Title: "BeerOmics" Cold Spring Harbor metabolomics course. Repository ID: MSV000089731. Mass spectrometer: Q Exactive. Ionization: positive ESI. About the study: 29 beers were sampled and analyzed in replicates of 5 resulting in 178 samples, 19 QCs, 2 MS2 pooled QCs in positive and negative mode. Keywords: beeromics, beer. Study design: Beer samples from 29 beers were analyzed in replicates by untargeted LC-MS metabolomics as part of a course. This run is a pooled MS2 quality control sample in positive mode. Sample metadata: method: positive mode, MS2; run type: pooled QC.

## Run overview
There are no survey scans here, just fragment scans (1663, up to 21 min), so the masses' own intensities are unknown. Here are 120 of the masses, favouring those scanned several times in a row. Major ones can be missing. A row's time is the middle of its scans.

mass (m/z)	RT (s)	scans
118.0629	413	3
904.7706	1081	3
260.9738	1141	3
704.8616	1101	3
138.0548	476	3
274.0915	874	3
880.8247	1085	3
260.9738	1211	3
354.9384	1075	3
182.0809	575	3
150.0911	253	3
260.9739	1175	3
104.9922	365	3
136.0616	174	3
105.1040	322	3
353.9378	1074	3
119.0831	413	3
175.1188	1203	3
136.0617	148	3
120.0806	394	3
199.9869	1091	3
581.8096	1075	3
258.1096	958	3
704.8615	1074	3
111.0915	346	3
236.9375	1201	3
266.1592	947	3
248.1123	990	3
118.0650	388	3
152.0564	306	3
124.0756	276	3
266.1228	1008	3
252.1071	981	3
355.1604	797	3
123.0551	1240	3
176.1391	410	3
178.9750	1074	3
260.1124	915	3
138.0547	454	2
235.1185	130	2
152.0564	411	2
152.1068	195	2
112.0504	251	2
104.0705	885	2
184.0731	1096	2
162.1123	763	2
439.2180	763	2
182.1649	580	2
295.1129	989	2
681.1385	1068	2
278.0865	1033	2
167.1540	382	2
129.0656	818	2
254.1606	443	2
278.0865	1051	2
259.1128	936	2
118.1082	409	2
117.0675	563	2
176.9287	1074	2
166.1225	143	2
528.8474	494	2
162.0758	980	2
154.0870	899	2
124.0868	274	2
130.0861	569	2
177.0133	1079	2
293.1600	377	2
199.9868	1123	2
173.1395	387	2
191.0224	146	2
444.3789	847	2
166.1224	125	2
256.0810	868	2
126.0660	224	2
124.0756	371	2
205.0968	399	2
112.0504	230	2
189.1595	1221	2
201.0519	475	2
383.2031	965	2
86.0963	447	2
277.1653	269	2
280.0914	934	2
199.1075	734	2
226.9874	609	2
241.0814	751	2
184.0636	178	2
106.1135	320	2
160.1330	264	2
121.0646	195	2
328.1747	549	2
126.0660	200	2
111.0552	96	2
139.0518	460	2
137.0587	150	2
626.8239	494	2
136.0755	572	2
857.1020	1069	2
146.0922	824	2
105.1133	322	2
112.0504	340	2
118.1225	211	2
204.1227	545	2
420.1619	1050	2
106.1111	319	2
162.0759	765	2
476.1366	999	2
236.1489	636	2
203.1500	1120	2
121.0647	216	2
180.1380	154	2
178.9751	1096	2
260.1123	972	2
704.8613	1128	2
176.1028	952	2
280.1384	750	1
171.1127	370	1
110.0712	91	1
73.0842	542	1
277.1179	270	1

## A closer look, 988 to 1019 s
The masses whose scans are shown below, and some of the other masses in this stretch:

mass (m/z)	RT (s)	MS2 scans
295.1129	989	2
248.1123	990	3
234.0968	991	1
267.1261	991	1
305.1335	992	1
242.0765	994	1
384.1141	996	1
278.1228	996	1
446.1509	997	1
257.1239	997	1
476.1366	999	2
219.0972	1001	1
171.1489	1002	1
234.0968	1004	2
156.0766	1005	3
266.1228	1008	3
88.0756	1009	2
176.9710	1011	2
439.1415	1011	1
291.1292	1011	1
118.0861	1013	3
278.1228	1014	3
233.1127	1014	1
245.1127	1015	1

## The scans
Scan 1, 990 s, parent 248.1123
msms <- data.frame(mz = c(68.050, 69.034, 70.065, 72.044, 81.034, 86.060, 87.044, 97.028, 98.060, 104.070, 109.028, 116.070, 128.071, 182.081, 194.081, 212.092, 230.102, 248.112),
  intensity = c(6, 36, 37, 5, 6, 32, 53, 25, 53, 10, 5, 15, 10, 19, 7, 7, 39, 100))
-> Ion formula C10H18NO6+; adduct and structure open. Likely class: Carboxylic acids and derivatives.
Assigned peaks: 248.112: C10H18NO6+ (precursor) | 230.102: C10H16NO5+ (loss of H2O) | 212.092: C10H14NO4+ (loss of 2 H2O) | 194.081: C10H12NO3+ (loss of 3 H2O) | 182.081: C9H12NO3+ | 128.071: C6H10NO2+ (loss of C4H8O4) | 116.070: C5H10NO2+ (loss of C5H8O4) | 109.028: C6H5O2+ | 104.070: C4H10NO2+ (loss of C6H8O4) | 98.060: C5H8NO+ (loss of C5H10O5) | 97.028: C5H5O2+ (loss of C5H13NO4) | 87.044: C4H7O2+ (loss of C6H11NO4) | 86.060: C4H8NO+ (loss of C6H10O5) | 81.034: C5H5O+ (loss of C5H13NO5) | 72.044: C3H6NO+ (loss of C7H12O5) | 70.065: C4H8N+ (loss of C6H10O6) | 69.034: C4H5O+ (loss of C6H13NO5) | 68.050: C4H6N+ (loss of C6H12O6)

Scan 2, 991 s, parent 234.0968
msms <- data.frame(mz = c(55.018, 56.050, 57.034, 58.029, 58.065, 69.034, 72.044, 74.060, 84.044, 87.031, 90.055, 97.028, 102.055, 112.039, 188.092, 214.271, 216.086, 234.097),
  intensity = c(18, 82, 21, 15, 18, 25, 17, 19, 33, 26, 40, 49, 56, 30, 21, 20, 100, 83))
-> Ion formula C9H16NO6+; adduct and structure open. Likely class: Carboxylic acids and derivatives.
Assigned peaks: 234.097: C9H16NO6+ (precursor) | 216.086: C9H14NO5+ (loss of H2O) | 188.092: C8H14NO4+ (loss of CH2O2) | 112.039: C5H6NO2+ (loss of C4H10O4) | 102.055: C4H8NO2+ (loss of C5H8O4) | 97.028: C5H5O2+ (loss of C4H11NO4) | 90.055: C3H8NO2+ (loss of C6H8O4) | 84.044: C4H6NO+ (loss of C5H10O5) | 74.060: C3H8NO+ (loss of C6H8O5) | 72.044: C3H6NO+ (loss of C6H10O5) | 69.034: C4H5O+ (loss of C5H11NO5) | 58.065: C3H8N+ (loss of C6H8O6) | 58.029: C2H4NO+ (loss of C7H12O5) | 57.034: C3H5O+ (loss of C6H11NO5) | 56.050: C3H6N+ (loss of C6H10O6) | 55.018: C3H3O+ (loss of C6H13NO5)

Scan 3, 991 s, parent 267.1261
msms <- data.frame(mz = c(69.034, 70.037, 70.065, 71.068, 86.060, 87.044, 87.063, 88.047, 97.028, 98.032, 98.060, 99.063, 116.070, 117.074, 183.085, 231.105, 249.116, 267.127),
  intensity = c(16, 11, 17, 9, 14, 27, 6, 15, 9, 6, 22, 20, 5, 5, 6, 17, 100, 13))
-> Mass differences fit H2O to 249.116, 2 H2O to 231.105. Small ions: 98.060 C5H8NO+, 87.044 C4H7O2+, 86.060 C4H8NO+, 70.065 C4H8N+, 69.034 C4H5O+. Often a marker: 70.065 (proline immonium); isomers are possible.

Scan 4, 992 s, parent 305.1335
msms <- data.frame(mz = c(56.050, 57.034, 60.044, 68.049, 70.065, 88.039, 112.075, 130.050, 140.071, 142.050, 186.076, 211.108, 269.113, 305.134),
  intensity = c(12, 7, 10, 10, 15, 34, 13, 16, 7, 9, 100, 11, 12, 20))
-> Ion C12H21N2O7+, likely [M+H]+ of C12H20N2O7; structure open. Likely class: Carboxylic acids and derivatives.
Assigned peaks: 305.134: C12H21N2O7+ (precursor) | 269.113: C12H17N2O5+ (loss of 2 H2O) | 211.108: C10H15N2O3+ (loss of C2H6O4) | 186.076: C8H12NO4+ (loss of C4H9NO3) | 142.050: C6H8NO3+ (loss of C6H13NO4) | 140.071: C7H10NO2+ (loss of C5H11NO5) | 130.050: C5H8NO3+ (loss of C7H13NO4) | 112.075: C6H10NO+ (loss of C6H11NO6) | 88.039: C3H6NO2+ | 70.065: C4H8N+ | 68.049: C4H6N+ | 60.044: C2H6NO+ | 57.034: C3H5O+ | 56.050: C3H6N+

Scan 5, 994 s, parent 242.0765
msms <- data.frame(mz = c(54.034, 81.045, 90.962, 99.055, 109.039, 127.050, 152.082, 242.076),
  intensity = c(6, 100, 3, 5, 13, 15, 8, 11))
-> Ion C9H12N3O5+, likely [M+H]+ of C9H11N3O5; structure open. Likely class: Carboxylic acids and derivatives.
Assigned peaks: 242.076: C9H12N3O5+ (precursor) | 152.082: C7H10N3O+ (loss of C2H2O4) | 127.050: C5H7N2O2+ (loss of C4H5NO3) | 109.039: C5H5N2O+ (loss of C4H7NO4) | 99.055: C4H7N2O+ (loss of C5H5NO4) | 81.045: C4H5N2+ (loss of C5H7NO5) | 54.034: C3H4N+ (loss of C6H8N2O5)

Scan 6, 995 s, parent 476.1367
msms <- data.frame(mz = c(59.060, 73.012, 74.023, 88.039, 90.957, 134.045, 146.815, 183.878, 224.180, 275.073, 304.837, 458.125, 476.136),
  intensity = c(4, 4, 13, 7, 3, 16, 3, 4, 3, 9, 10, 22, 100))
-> Small ions: 88.039 C3H6NO2+, 74.023 C2H4NO2+, 59.060 C2H7N2+. Tentative formulas, best first: C26H23ClN3O4+, score 0.34.

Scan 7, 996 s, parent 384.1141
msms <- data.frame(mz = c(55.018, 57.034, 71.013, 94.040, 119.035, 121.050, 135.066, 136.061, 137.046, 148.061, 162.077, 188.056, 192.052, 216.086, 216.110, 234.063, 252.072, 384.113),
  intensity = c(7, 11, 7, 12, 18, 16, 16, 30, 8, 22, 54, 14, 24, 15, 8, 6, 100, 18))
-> C14H17N5O8, [M+H]+: S-N6-succinyladenosine or an isomer (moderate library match). O=C(O)CC(Nc1ncnc2c1ncn2C1OC(CO)C(O)C1O)C(=O)O. Belongs to Purine nucleosides.
Assigned peaks: 384.113: C14H18N5O8+ (precursor) | 252.072: C9H10N5O4+ (loss of C5H8O4) | 234.063: C9H8N5O3+ (loss of C5H10O5) | 192.052: C7H6N5O2+ (loss of C7H12O6) | 162.077: C7H8N5+ | 148.061: C6H6N5+ | 135.066: C6H7N4+ | 121.050: C5H5N4+ | 119.035: C5H3N4+

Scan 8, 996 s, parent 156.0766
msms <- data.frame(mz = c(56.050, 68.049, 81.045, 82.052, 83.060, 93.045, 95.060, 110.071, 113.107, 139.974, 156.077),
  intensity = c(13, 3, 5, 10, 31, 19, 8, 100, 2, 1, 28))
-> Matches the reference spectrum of histidine. Formula C6H9N3O2, ion [M+H]+, structure NC(Cc1cnc[nH]1)C(=O)O. (Carboxylic acids and derivatives).
Assigned peaks: 156.077: C6H10N3O2+ (precursor) | 110.071: C5H8N3+ histidine immonium | 95.060: C5H7N2+ (loss of CH3NO2) | 93.045: C5H5N2+ (loss of CH5NO2) | 83.060: C4H7N2+ (loss of C2H3NO2) | 81.045: C4H5N2+ (loss of C2H5NO2) | 68.049: C4H6N+ (loss of C2H4N2O2) | 56.050: C3H6N+ (loss of C3H4N2O2)

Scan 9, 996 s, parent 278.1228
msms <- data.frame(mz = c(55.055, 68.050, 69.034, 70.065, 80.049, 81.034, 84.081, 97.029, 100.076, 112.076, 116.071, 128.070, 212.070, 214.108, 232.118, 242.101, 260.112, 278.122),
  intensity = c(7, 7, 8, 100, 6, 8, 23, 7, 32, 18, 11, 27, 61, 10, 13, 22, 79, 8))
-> Ion C11H20NO7+, likely [M+H]+ of C11H19NO7; structure open. Likely class: Carboxylic acids and derivatives.
Possible structures for C11H19NO7 [M+H]+ (probability): O=C(CN1CCCC1C(=O)O)C(O)C(O)C(O)CO 0.16 | N-(1-Deoxy-1-fructosyl)proline, O=C(O)C1CCCN1CC1(O)OC(CO)C(O)C1O 0.15 | O=C(O)C1CCCN1CC1(O)OCC(O)C(O)C1O 0.09 | other 0.60
Assigned peaks: 278.122: C11H20NO7+ (precursor) | 260.112: C11H18NO6+ (loss of H2O) | 242.101: C11H16NO5+ (loss of 2 H2O) | 232.118: C10H18NO5+ (loss of CH2O2) | 214.108: C10H16NO4+ (loss of CH2O2 + H2O) | 128.070: C6H10NO2+ (loss of C5H10O5) | 116.071: C5H10NO2+ (loss of C6H10O5) | 112.076: C6H10NO+ (loss of C5H10O6) | 100.076: C5H10NO+ (loss of C6H10O6) | 97.029: C5H5O2+ (loss of C6H15NO5) | 84.081: C5H10N+ (loss of C6H10O7) | 81.034: C5H5O+ (loss of C6H15NO6) | 80.049: C5H6N+ (loss of C6H14O7) | 70.065: C4H8N+ | 69.034: C4H5O+ | 68.050: C4H6N+ | 55.055: C4H7+

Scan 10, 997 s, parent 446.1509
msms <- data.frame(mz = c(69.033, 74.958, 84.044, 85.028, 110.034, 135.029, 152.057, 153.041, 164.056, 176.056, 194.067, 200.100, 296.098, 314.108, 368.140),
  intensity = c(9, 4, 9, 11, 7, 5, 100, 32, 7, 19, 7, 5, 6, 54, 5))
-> Ion C16H24N5O10+, likely [M+H]+ of C16H23N5O10; structure open. Likely class: Purine nucleosides.
Possible structures for C16H23N5O10 [M+H]+ (probability): O=c1[nH]c(NC2OC(CO)C(O)C(O)C2O)nc2c1ncn2C1OC(CO)C(O)C1O 0.14 | other 0.86
Assigned peaks: 314.108: C10H20NO10+ (loss of C6H4N4) | 194.067: C7H8N5O2+ | 176.056: C7H6N5O+ | 153.041: C5H5N4O2+ | 152.057: C5H6N5O+ | 110.034: C4H4N3O+ | 85.028: C4H5O2+ | 84.044: C4H6NO+ | 69.033: C4H5O+

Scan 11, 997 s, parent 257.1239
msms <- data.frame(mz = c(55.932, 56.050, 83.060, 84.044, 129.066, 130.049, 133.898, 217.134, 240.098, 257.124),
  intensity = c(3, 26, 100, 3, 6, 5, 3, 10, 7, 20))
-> Ion C10H17N4O4+, likely [M+H]+ of C10H16N4O4; structure open. Likely class: Carboxylic acids and derivatives.
Possible structures (probability): NC(=O)CCC(NC(=O)C1CCC(N)=N1)C(=O)O as [M+H]+ (in silico) 0.14 | H-Gln-Gln-OH, NC(=O)CCC(N)C(=O)NC(CCC(N)=O)C(=O)O as [M+H-H2O]+ 0.05 | other 0.81
Assigned peaks: 257.124: C10H17N4O4+ (precursor) | 240.098: C10H14N3O4+ (loss of NH3) | 130.049: C5H8NO3+ (loss of C5H9N3O) | 129.066: C5H9N2O2+ (loss of C5H8N2O2) | 83.060: C4H7N2+ (loss of C6H10N2O4) | 56.050: C3H6N+

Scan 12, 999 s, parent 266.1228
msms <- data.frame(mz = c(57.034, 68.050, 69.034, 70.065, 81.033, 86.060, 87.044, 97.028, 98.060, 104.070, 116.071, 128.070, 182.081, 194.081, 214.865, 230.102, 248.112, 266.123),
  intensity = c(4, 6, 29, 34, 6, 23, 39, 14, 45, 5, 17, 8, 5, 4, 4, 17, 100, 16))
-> Ion C10H20NO7+, likely [M+H]+ of C10H19NO7; structure open. Likely class: Carboxylic acids and derivatives.
Possible structures for C10H19NO7 [M+H]+ (probability): 1-[(3-carboxypropyl)amino]-1-deoxy-fructofuranose, O=C(O)CCCNCC1(O)OC(CO)C(O)C1O 0.30 | O=C(O)CCCNCC1(O)OCC(O)C(O)C1O 0.09 | O=C(O)CCCNC1C(O)OC(CO)C(O)C1O 0.06 | O=C(O)CCCNCC(=O)C(O)C(O)C(O)CO 0.04 | O=C(O)CCCNCC1OC(O)(CO)C(O)C1O 0.03 | other 0.48
Assigned peaks: 266.123: C10H20NO7+ (precursor) | 248.112: C10H18NO6+ (loss of H2O) | 230.102: C10H16NO5+ (loss of 2 H2O) | 194.081: C10H12NO3+ | 182.081: C9H12NO3+ | 128.070: C6H10NO2+ (loss of C4H10O5) | 116.071: C5H10NO2+ (loss of C5H10O5) | 104.070: C4H10NO2+ (loss of C6H10O5) | 98.060: C5H8NO+ (loss of C5H12O6) | 97.028: C5H5O2+ | 87.044: C4H7O2+ (loss of C6H13NO5) | 86.060: C4H8NO+ (loss of C6H12O6) | 81.033: C5H5O+ | 70.065: C4H8N+ (loss of C6H12O7) | 69.034: C4H5O+ (loss of C6H15NO6) | 68.050: C4H6N+ (loss of C6H14O7) | 57.034: C3H5O+

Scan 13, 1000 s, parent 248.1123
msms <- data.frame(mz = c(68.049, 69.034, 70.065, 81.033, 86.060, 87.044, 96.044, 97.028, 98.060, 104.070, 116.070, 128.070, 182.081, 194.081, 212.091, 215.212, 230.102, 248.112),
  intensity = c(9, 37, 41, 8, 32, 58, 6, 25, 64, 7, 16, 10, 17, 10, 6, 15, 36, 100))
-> Ion formula C10H18NO6+; adduct and structure open. Likely class: Carboxylic acids and derivatives.
Assigned peaks: 248.112: C10H18NO6+ (precursor) | 230.102: C10H16NO5+ (loss of H2O) | 212.091: C10H14NO4+ (loss of 2 H2O) | 194.081: C10H12NO3+ (loss of 3 H2O) | 182.081: C9H12NO3+ | 128.070: C6H10NO2+ (loss of C4H8O4) | 116.070: C5H10NO2+ (loss of C5H8O4) | 104.070: C4H10NO2+ (loss of C6H8O4) | 98.060: C5H8NO+ (loss of C5H10O5) | 97.028: C5H5O2+ (loss of C5H13NO4) | 96.044: C5H6NO+ (loss of C5H12O5) | 87.044: C4H7O2+ (loss of C6H11NO4) | 86.060: C4H8NO+ (loss of C6H10O5) | 81.033: C5H5O+ (loss of C5H13NO5) | 70.065: C4H8N+ (loss of C6H10O6) | 69.034: C4H5O+ (loss of C6H13NO5) | 68.049: C4H6N+ (loss of C6H12O6)

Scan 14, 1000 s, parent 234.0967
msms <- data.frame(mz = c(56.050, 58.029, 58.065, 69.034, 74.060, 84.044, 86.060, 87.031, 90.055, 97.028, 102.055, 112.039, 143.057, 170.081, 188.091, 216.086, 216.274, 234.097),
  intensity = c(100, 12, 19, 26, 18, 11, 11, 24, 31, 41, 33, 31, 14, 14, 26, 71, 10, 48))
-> Ion formula C9H16NO6+; adduct and structure open. Likely class: Carboxylic acids and derivatives.
Assigned peaks: 234.097: C9H16NO6+ (precursor) | 216.086: C9H14NO5+ (loss of H2O) | 188.091: C8H14NO4+ (loss of CH2O2) | 170.081: C8H12NO3+ (loss of CH2O2 + H2O) | 112.039: C5H6NO2+ (loss of C4H10O4) | 102.055: C4H8NO2+ (loss of C5H8O4) | 97.028: C5H5O2+ (loss of C4H11NO4) | 90.055: C3H8NO2+ (loss of C6H8O4) | 86.060: C4H8NO+ (loss of C5H8O5) | 84.044: C4H6NO+ (loss of C5H10O5) | 74.060: C3H8NO+ (loss of C6H8O5) | 69.034: C4H5O+ (loss of C5H11NO5) | 58.065: C3H8N+ (loss of C6H8O6) | 58.029: C2H4NO+ (loss of C7H12O5) | 56.050: C3H6N+ (loss of C6H10O6)

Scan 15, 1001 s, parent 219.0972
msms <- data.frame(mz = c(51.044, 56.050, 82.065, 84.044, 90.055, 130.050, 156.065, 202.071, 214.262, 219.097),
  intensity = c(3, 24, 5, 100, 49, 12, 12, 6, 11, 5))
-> Level 2: Gamma-Glutamylalanine | C8H14N2O5 | [M+H]+ | CC(NC(=O)CCC(N)C(=O)O)C(=O)O. Belongs to Carboxylic acids and derivatives.
Assigned peaks: 219.097: C8H15N2O5+ (precursor) | 202.071: C8H12NO5+ (loss of NH3) | 156.065: C7H10NO3+ (loss of CH5NO2) | 130.050: C5H8NO3+ (loss of C3H7NO2) | 90.055: C3H8NO2+ (loss of C5H7NO3) | 84.044: C4H6NO+ (loss of C4H9NO4) | 82.065: C5H8N+ (loss of C3H7NO5) | 56.050: C3H6N+ (loss of C5H9NO5)

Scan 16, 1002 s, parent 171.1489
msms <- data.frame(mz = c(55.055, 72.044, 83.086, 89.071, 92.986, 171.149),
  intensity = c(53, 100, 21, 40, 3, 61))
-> Ion C9H19N2O+, likely [M+H]+ of C9H18N2O; structure open.
Possible structures for C9H18N2O [M+H]+ (probability): 3-Cyclohexyl-1,1-dimethylurea, CN(C)C(=O)NC1CCCCC1 0.26 | other 0.74
Assigned peaks: 171.149: C9H19N2O+ (precursor) | 89.071: C3H9N2O+ (loss of C6H10) | 83.086: C6H11+ (loss of C3H8N2O) | 72.044: C3H6NO+ (loss of C6H13N) | 55.055: C4H7+ (loss of C5H12N2O)

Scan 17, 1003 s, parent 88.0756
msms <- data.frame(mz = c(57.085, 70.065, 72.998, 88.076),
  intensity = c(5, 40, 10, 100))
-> Ion C4H10NO+, likely [M+H]+ of C4H9NO; structure open.
Possible structures for C4H9NO [M+H]+ (probability): 2-(1-Aziridinyl)ethanol, OCCN1CC1 0.26 | 2-aminobut-3-en-2-ol, C=CC(C)(N)O 0.04 | 3-aminobut-3-en-2-ol, C=C(N)C(C)O 0.03 | other 0.67
Assigned peaks: 88.076: C4H10NO+ (precursor) | 70.065: C4H8N+ (loss of H2O)

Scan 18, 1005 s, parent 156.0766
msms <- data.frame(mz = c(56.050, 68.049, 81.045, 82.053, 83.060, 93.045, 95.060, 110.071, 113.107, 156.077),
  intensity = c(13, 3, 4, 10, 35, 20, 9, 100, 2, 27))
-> [M+H]+, C6H9N3O2, NC(Cc1cnc[nH]1)C(=O)O, histidine [level 2]. Compound class: Organic acids and derivatives / Carboxylic acids and derivatives.
Assigned peaks: 156.077: C6H10N3O2+ (precursor) | 110.071: C5H8N3+ histidine immonium | 95.060: C5H7N2+ (loss of CH3NO2) | 93.045: C5H5N2+ (loss of CH5NO2) | 83.060: C4H7N2+ (loss of C2H3NO2) | 81.045: C4H5N2+ (loss of C2H5NO2) | 68.049: C4H6N+ (loss of C2H4N2O2) | 56.050: C3H6N+ (loss of C3H4N2O2)

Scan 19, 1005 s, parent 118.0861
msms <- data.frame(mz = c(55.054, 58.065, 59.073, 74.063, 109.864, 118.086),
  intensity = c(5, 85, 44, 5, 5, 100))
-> Ion formula C5H12NO2+; adduct and structure open. Likely class: Carboxylic acids and derivatives.
Assigned peaks: 118.086: C5H12NO2+ (precursor) | 58.065: C3H8N+ (loss of C2H4O2) | 55.054: C4H7+ (loss of CH5NO2)

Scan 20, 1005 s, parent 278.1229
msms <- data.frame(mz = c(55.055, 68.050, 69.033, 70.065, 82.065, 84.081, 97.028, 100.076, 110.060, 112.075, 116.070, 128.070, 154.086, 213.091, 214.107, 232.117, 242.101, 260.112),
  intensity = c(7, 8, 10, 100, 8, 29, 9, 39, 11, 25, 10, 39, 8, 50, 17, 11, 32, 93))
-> Ion C11H20NO7+, likely [M+H]+ of C11H19NO7; structure open. Likely class: Carboxylic acids and derivatives.
Possible structures for C11H19NO7 [M+H]+ (probability): O=C(CN1CCCC1C(=O)O)C(O)C(O)C(O)CO 0.16 | N-(1-Deoxy-1-fructosyl)proline, O=C(O)C1CCCN1CC1(O)OC(CO)C(O)C1O 0.15 | O=C(O)C1CCCN1CC1(O)OCC(O)C(O)C1O 0.09 | other 0.60
Assigned peaks: 260.112: C11H18NO6+ (loss of H2O) | 242.101: C11H16NO5+ (loss of 2 H2O) | 232.117: C10H18NO5+ (loss of CH2O2) | 214.107: C10H16NO4+ (loss of CH2O2 + H2O) | 154.086: C8H12NO2+ (loss of C3H8O5) | 128.070: C6H10NO2+ (loss of C5H10O5) | 116.070: C5H10NO2+ (loss of C6H10O5) | 112.075: C6H10NO+ (loss of C5H10O6) | 110.060: C6H8NO+ (loss of C5H12O6) | 100.076: C5H10NO+ (loss of C6H10O6) | 97.028: C5H5O2+ (loss of C6H15NO5) | 84.081: C5H10N+ (loss of C6H10O7) | 82.065: C5H8N+ (loss of C6H12O7) | 70.065: C4H8N+ | 69.033: C4H5O+ | 68.050: C4H6N+ | 55.055: C4H7+

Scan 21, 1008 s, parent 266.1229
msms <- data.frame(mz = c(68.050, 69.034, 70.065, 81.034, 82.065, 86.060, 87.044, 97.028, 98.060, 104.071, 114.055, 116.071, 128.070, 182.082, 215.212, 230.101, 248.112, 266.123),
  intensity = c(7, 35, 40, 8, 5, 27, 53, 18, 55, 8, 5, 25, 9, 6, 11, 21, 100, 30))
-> Ion C10H20NO7+, likely [M+H]+ of C10H19NO7; structure open. Likely class: Carboxylic acids and derivatives.
Possible structures for C10H19NO7 [M+H]+ (probability): 1-[(3-carboxypropyl)amino]-1-deoxy-fructofuranose, O=C(O)CCCNCC1(O)OC(CO)C(O)C1O 0.30 | O=C(O)CCCNCC1(O)OCC(O)C(O)C1O 0.09 | O=C(O)CCCNC1C(O)OC(CO)C(O)C1O 0.06 | O=C(O)CCCNCC(=O)C(O)C(O)C(O)CO 0.04 | O=C(O)CCCNCC1OC(O)(CO)C(O)C1O 0.03 | other 0.48
Assigned peaks: 266.123: C10H20NO7+ (precursor) | 248.112: C10H18NO6+ (loss of H2O) | 182.082: C9H12NO3+ | 128.070: C6H10NO2+ (loss of C4H10O5) | 116.071: C5H10NO2+ (loss of C5H10O5) | 114.055: C5H8NO2+ (loss of C5H12O5) | 104.071: C4H10NO2+ (loss of C6H10O5) | 98.060: C5H8NO+ (loss of C5H12O6) | 97.028: C5H5O2+ | 87.044: C4H7O2+ (loss of C6H13NO5) | 86.060: C4H8NO+ (loss of C6H12O6) | 82.065: C5H8N+ (loss of C5H12O7) | 81.034: C5H5O+ | 70.065: C4H8N+ (loss of C6H12O7) | 69.034: C4H5O+ (loss of C6H15NO6) | 68.050: C4H6N+ (loss of C6H14O7)

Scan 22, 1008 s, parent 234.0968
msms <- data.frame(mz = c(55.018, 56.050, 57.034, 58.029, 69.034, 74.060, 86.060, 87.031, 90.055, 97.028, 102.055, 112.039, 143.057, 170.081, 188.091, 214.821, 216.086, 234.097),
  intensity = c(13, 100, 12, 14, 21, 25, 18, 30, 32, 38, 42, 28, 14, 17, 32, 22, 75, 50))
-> Ion formula C9H16NO6+; adduct and structure open. Likely class: Carboxylic acids and derivatives.
Assigned peaks: 234.097: C9H16NO6+ (precursor) | 216.086: C9H14NO5+ (loss of H2O) | 188.091: C8H14NO4+ (loss of CH2O2) | 170.081: C8H12NO3+ (loss of CH2O2 + H2O) | 112.039: C5H6NO2+ (loss of C4H10O4) | 102.055: C4H8NO2+ (loss of C5H8O4) | 97.028: C5H5O2+ (loss of C4H11NO4) | 90.055: C3H8NO2+ (loss of C6H8O4) | 86.060: C4H8NO+ (loss of C5H8O5) | 74.060: C3H8NO+ (loss of C6H8O5) | 69.034: C4H5O+ (loss of C5H11NO5) | 58.029: C2H4NO+ (loss of C7H12O5) | 57.034: C3H5O+ (loss of C6H11NO5) | 56.050: C3H6N+ (loss of C6H10O6) | 55.018: C3H3O+ (loss of C6H13NO5)

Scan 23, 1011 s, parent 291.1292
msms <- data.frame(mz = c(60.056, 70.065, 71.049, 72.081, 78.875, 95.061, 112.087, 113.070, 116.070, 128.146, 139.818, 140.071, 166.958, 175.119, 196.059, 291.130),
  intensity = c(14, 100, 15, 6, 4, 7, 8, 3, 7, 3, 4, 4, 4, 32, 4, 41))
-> Ion C10H19N4O6+, likely [M+H]+ of C10H18N4O6; structure open. Likely class: Carboxylic acids and derivatives.
Assigned peaks: 291.130: C10H19N4O6+ (precursor) | 175.119: C6H15N4O2+ (loss of C4H4O4) | 140.071: C7H10NO2+ (loss of C3H9N3O4) | 116.070: C5H10NO2+ (loss of C5H9N3O4) | 112.087: C5H10N3+ (loss of C5H9NO6) | 95.061: C5H7N2+ (loss of C5H12N2O6) | 72.081: C4H10N+ | 71.049: C4H7O+ | 70.065: C4H8N+

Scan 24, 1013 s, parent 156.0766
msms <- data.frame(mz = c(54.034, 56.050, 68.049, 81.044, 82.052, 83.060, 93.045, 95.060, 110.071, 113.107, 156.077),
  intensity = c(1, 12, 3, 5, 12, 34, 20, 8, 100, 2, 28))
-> C6H9N3O2, seen as [M+H]+. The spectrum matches histidine, NC(Cc1cnc[nH]1)C(=O)O (MSI level 2). A positional isomer or stereoisomer could give the same spectrum. (Carboxylic acids and derivatives).
Assigned peaks: 156.077: C6H10N3O2+ (precursor) | 110.071: C5H8N3+ histidine immonium | 95.060: C5H7N2+ (loss of CH3NO2) | 93.045: C5H5N2+ (loss of CH5NO2) | 83.060: C4H7N2+ (loss of C2H3NO2) | 81.044: C4H5N2+ (loss of C2H5NO2) | 68.049: C4H6N+ (loss of C2H4N2O2) | 56.050: C3H6N+ (loss of C3H4N2O2) | 54.034: C3H4N+ (loss of C3H6N2O2)

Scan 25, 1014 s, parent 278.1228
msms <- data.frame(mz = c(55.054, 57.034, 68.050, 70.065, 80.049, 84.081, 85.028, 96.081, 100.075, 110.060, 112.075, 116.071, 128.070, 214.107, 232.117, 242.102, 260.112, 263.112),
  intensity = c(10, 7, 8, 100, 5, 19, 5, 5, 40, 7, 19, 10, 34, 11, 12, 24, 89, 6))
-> Ion C11H20NO7+, likely [M+H]+ of C11H19NO7; structure open. Likely class: Carboxylic acids and derivatives.
Possible structures for C11H19NO7 [M+H]+ (probability): O=C(CN1CCCC1C(=O)O)C(O)C(O)C(O)CO 0.16 | N-(1-Deoxy-1-fructosyl)proline, O=C(O)C1CCCN1CC1(O)OC(CO)C(O)C1O 0.15 | O=C(O)C1CCCN1CC1(O)OCC(O)C(O)C1O 0.09 | other 0.60
Assigned peaks: 260.112: C11H18NO6+ (loss of H2O) | 242.102: C11H16NO5+ (loss of 2 H2O) | 232.117: C10H18NO5+ (loss of CH2O2) | 214.107: C10H16NO4+ (loss of CH2O2 + H2O) | 128.070: C6H10NO2+ (loss of C5H10O5) | 116.071: C5H10NO2+ (loss of C6H10O5) | 112.075: C6H10NO+ (loss of C5H10O6) | 110.060: C6H8NO+ (loss of C5H12O6) | 100.075: C5H10NO+ (loss of C6H10O6) | 96.081: C6H10N+ (loss of C5H10O7) | 85.028: C4H5O2+ (loss of C7H15NO5) | 84.081: C5H10N+ (loss of C6H10O7) | 80.049: C5H6N+ (loss of C6H14O7) | 70.065: C4H8N+ | 68.050: C4H6N+ | 57.034: C3H5O+ | 55.054: C4H7+

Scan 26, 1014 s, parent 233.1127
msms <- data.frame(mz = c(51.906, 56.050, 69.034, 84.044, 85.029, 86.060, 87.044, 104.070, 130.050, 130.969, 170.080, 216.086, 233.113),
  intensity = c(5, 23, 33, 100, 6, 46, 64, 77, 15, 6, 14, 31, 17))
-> [M+H]+ of C9H16N2O5; best candidate, uncertain: gamma-Glutamyl-GABA, NC(CCC(=O)NCCCC(=O)O)C(=O)O. Likely class: Carboxylic acids and derivatives.
Possible structures for C9H16N2O5 [M+H]+ (probability): gamma-Glutamyl-GABA, NC(CCC(=O)NCCCC(=O)O)C(=O)O 0.65 | other 0.35
Assigned peaks: 233.113: C9H17N2O5+ (precursor) | 216.086: C9H14NO5+ (loss of NH3) | 170.080: C8H12NO3+ (loss of CH5NO2) | 130.050: C5H8NO3+ (loss of C4H9NO2) | 104.070: C4H10NO2+ (loss of C5H7NO3) | 87.044: C4H7O2+ (loss of C5H10N2O3) | 86.060: C4H8NO+ (loss of C5H9NO4) | 85.029: C4H5O2+ (loss of C5H12N2O3) | 84.044: C4H6NO+ (loss of C5H11NO4) | 69.034: C4H5O+ (loss of C5H12N2O4) | 56.050: C3H6N+ (loss of C6H11NO5)

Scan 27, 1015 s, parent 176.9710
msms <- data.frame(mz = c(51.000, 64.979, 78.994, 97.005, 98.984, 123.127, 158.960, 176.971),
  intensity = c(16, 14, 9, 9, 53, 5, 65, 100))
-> [M+H]+ of CH6O6P2, probably Medronic acid, O=P(O)(O)CP(=O)(O)O. Likely class: Organic phosphonic acids and derivatives.
Possible structures for CH6O6P2 [M+H]+ (probability): Medronic acid, O=P(O)(O)CP(=O)(O)O 0.80 | other 0.20
Assigned peaks: 176.971: CH7O6P2+ (precursor) | 158.960: CH5O5P2+ (loss of H2O) | 97.005: CH6O3P+ (loss of HPO3)

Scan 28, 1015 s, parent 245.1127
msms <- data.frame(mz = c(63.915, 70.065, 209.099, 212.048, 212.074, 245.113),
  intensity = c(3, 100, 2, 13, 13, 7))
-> Ion C10H17N2O5+, likely [M+H]+ of C10H16N2O5; structure open. Likely class: Carboxylic acids and derivatives.
Possible structures for C10H16N2O5 [M+H]+ (probability): Prolylglutamic acid, O=C(O)CCC(NC(=O)C1CCCN1)C(=O)O 0.33 | other 0.67
Assigned peaks: 245.113: C10H17N2O5+ (precursor) | 70.065: C4H8N+ (loss of C6H9NO5)

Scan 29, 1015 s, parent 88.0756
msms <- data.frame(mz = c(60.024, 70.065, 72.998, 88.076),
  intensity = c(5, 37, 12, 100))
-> Ion C4H10NO+, likely [M+H]+ of C4H9NO; structure open.
Possible structures for C4H9NO [M+H]+ (probability): 2-(1-Aziridinyl)ethanol, OCCN1CC1 0.26 | 2-aminobut-3-en-2-ol, C=CC(C)(N)O 0.05 | (1-methylaziridin-2-yl)methanol, CN1CC1CO 0.04 | other 0.65
Assigned peaks: 88.076: C4H10NO+ (precursor) | 70.065: C4H8N+ (loss of H2O)

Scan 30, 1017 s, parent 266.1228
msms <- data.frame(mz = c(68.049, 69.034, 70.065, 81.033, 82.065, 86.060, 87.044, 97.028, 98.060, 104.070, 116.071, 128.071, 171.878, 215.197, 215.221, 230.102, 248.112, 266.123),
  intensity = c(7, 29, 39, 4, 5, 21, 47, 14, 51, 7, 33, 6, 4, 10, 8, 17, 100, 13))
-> Ion C10H20NO7+, likely [M+H]+ of C10H19NO7; structure open. Likely class: Carboxylic acids and derivatives.
Possible structures for C10H19NO7 [M+H]+ (probability): 1-[(3-carboxypropyl)amino]-1-deoxy-fructofuranose, O=C(O)CCCNCC1(O)OC(CO)C(O)C1O 0.30 | O=C(O)CCCNCC1(O)OCC(O)C(O)C1O 0.09 | O=C(O)CCCNC1C(O)OC(CO)C(O)C1O 0.06 | O=C(O)CCCNCC(=O)C(O)C(O)C(O)CO 0.04 | O=C(O)CCCNCC1OC(O)(CO)C(O)C1O 0.03 | other 0.48
Assigned peaks: 266.123: C10H20NO7+ (precursor) | 248.112: C10H18NO6+ (loss of H2O) | 230.102: C10H16NO5+ (loss of 2 H2O) | 128.071: C6H10NO2+ (loss of C4H10O5) | 116.071: C5H10NO2+ (loss of C5H10O5) | 104.070: C4H10NO2+ (loss of C6H10O5) | 98.060: C5H8NO+ (loss of C5H12O6) | 97.028: C5H5O2+ | 87.044: C4H7O2+ (loss of C6H13NO5) | 86.060: C4H8NO+ (loss of C6H12O6) | 82.065: C5H8N+ (loss of C5H12O7) | 81.033: C5H5O+ | 70.065: C4H8N+ (loss of C6H12O7) | 69.034: C4H5O+ (loss of C6H15NO6) | 68.049: C4H6N+ (loss of C6H14O7)

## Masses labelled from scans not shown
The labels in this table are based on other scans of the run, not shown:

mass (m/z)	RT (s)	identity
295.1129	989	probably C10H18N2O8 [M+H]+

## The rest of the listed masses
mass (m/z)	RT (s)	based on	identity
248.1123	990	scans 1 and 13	C10H18NO6+
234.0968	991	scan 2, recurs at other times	C9H16NO6+ (perhaps background, or a peak's tail)
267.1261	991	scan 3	unknown
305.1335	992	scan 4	probably C12H20N2O7 [M+H]+
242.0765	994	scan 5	probably C9H11N3O5 [M+H]+
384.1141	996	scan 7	tentatively S-N6-succinyladenosine or an isomer, C14H17N5O8 [M+H]+
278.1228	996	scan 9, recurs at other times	probably C11H19NO7 [M+H]+ (perhaps background, or a peak's tail)
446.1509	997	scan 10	probably C16H23N5O10 [M+H]+
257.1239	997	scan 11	probably C10H16N4O4 [M+H]+
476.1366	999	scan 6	unknown
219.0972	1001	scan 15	putatively Gamma-Glutamylalanine, C8H14N2O5 [M+H]+
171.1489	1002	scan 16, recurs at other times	probably C9H18N2O [M+H]+ (perhaps background, or a peak's tail)
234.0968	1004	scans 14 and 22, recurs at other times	C9H16NO6+ (perhaps background, or a peak's tail)
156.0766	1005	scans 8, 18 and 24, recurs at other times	putatively histidine, C6H9N3O2 [M+H]+ (perhaps background, or a peak's tail)
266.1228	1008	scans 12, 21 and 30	probably C10H19NO7 [M+H]+
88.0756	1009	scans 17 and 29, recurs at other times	probably C4H9NO [M+H]+ (perhaps background, or a peak's tail)
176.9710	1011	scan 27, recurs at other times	likely Medronic acid, CH6O6P2 [M+H]+ (perhaps background, or a peak's tail)
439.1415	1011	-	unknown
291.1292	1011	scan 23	probably C10H18N4O6 [M+H]+
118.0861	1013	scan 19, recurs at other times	C5H12NO2+ (perhaps background, or a peak's tail)
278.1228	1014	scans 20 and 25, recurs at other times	probably C11H19NO7 [M+H]+ (perhaps background, or a peak's tail)
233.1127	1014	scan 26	tentatively gamma-Glutamyl-GABA, C9H16N2O5 [M+H]+
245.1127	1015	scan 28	probably C10H16N2O5 [M+H]+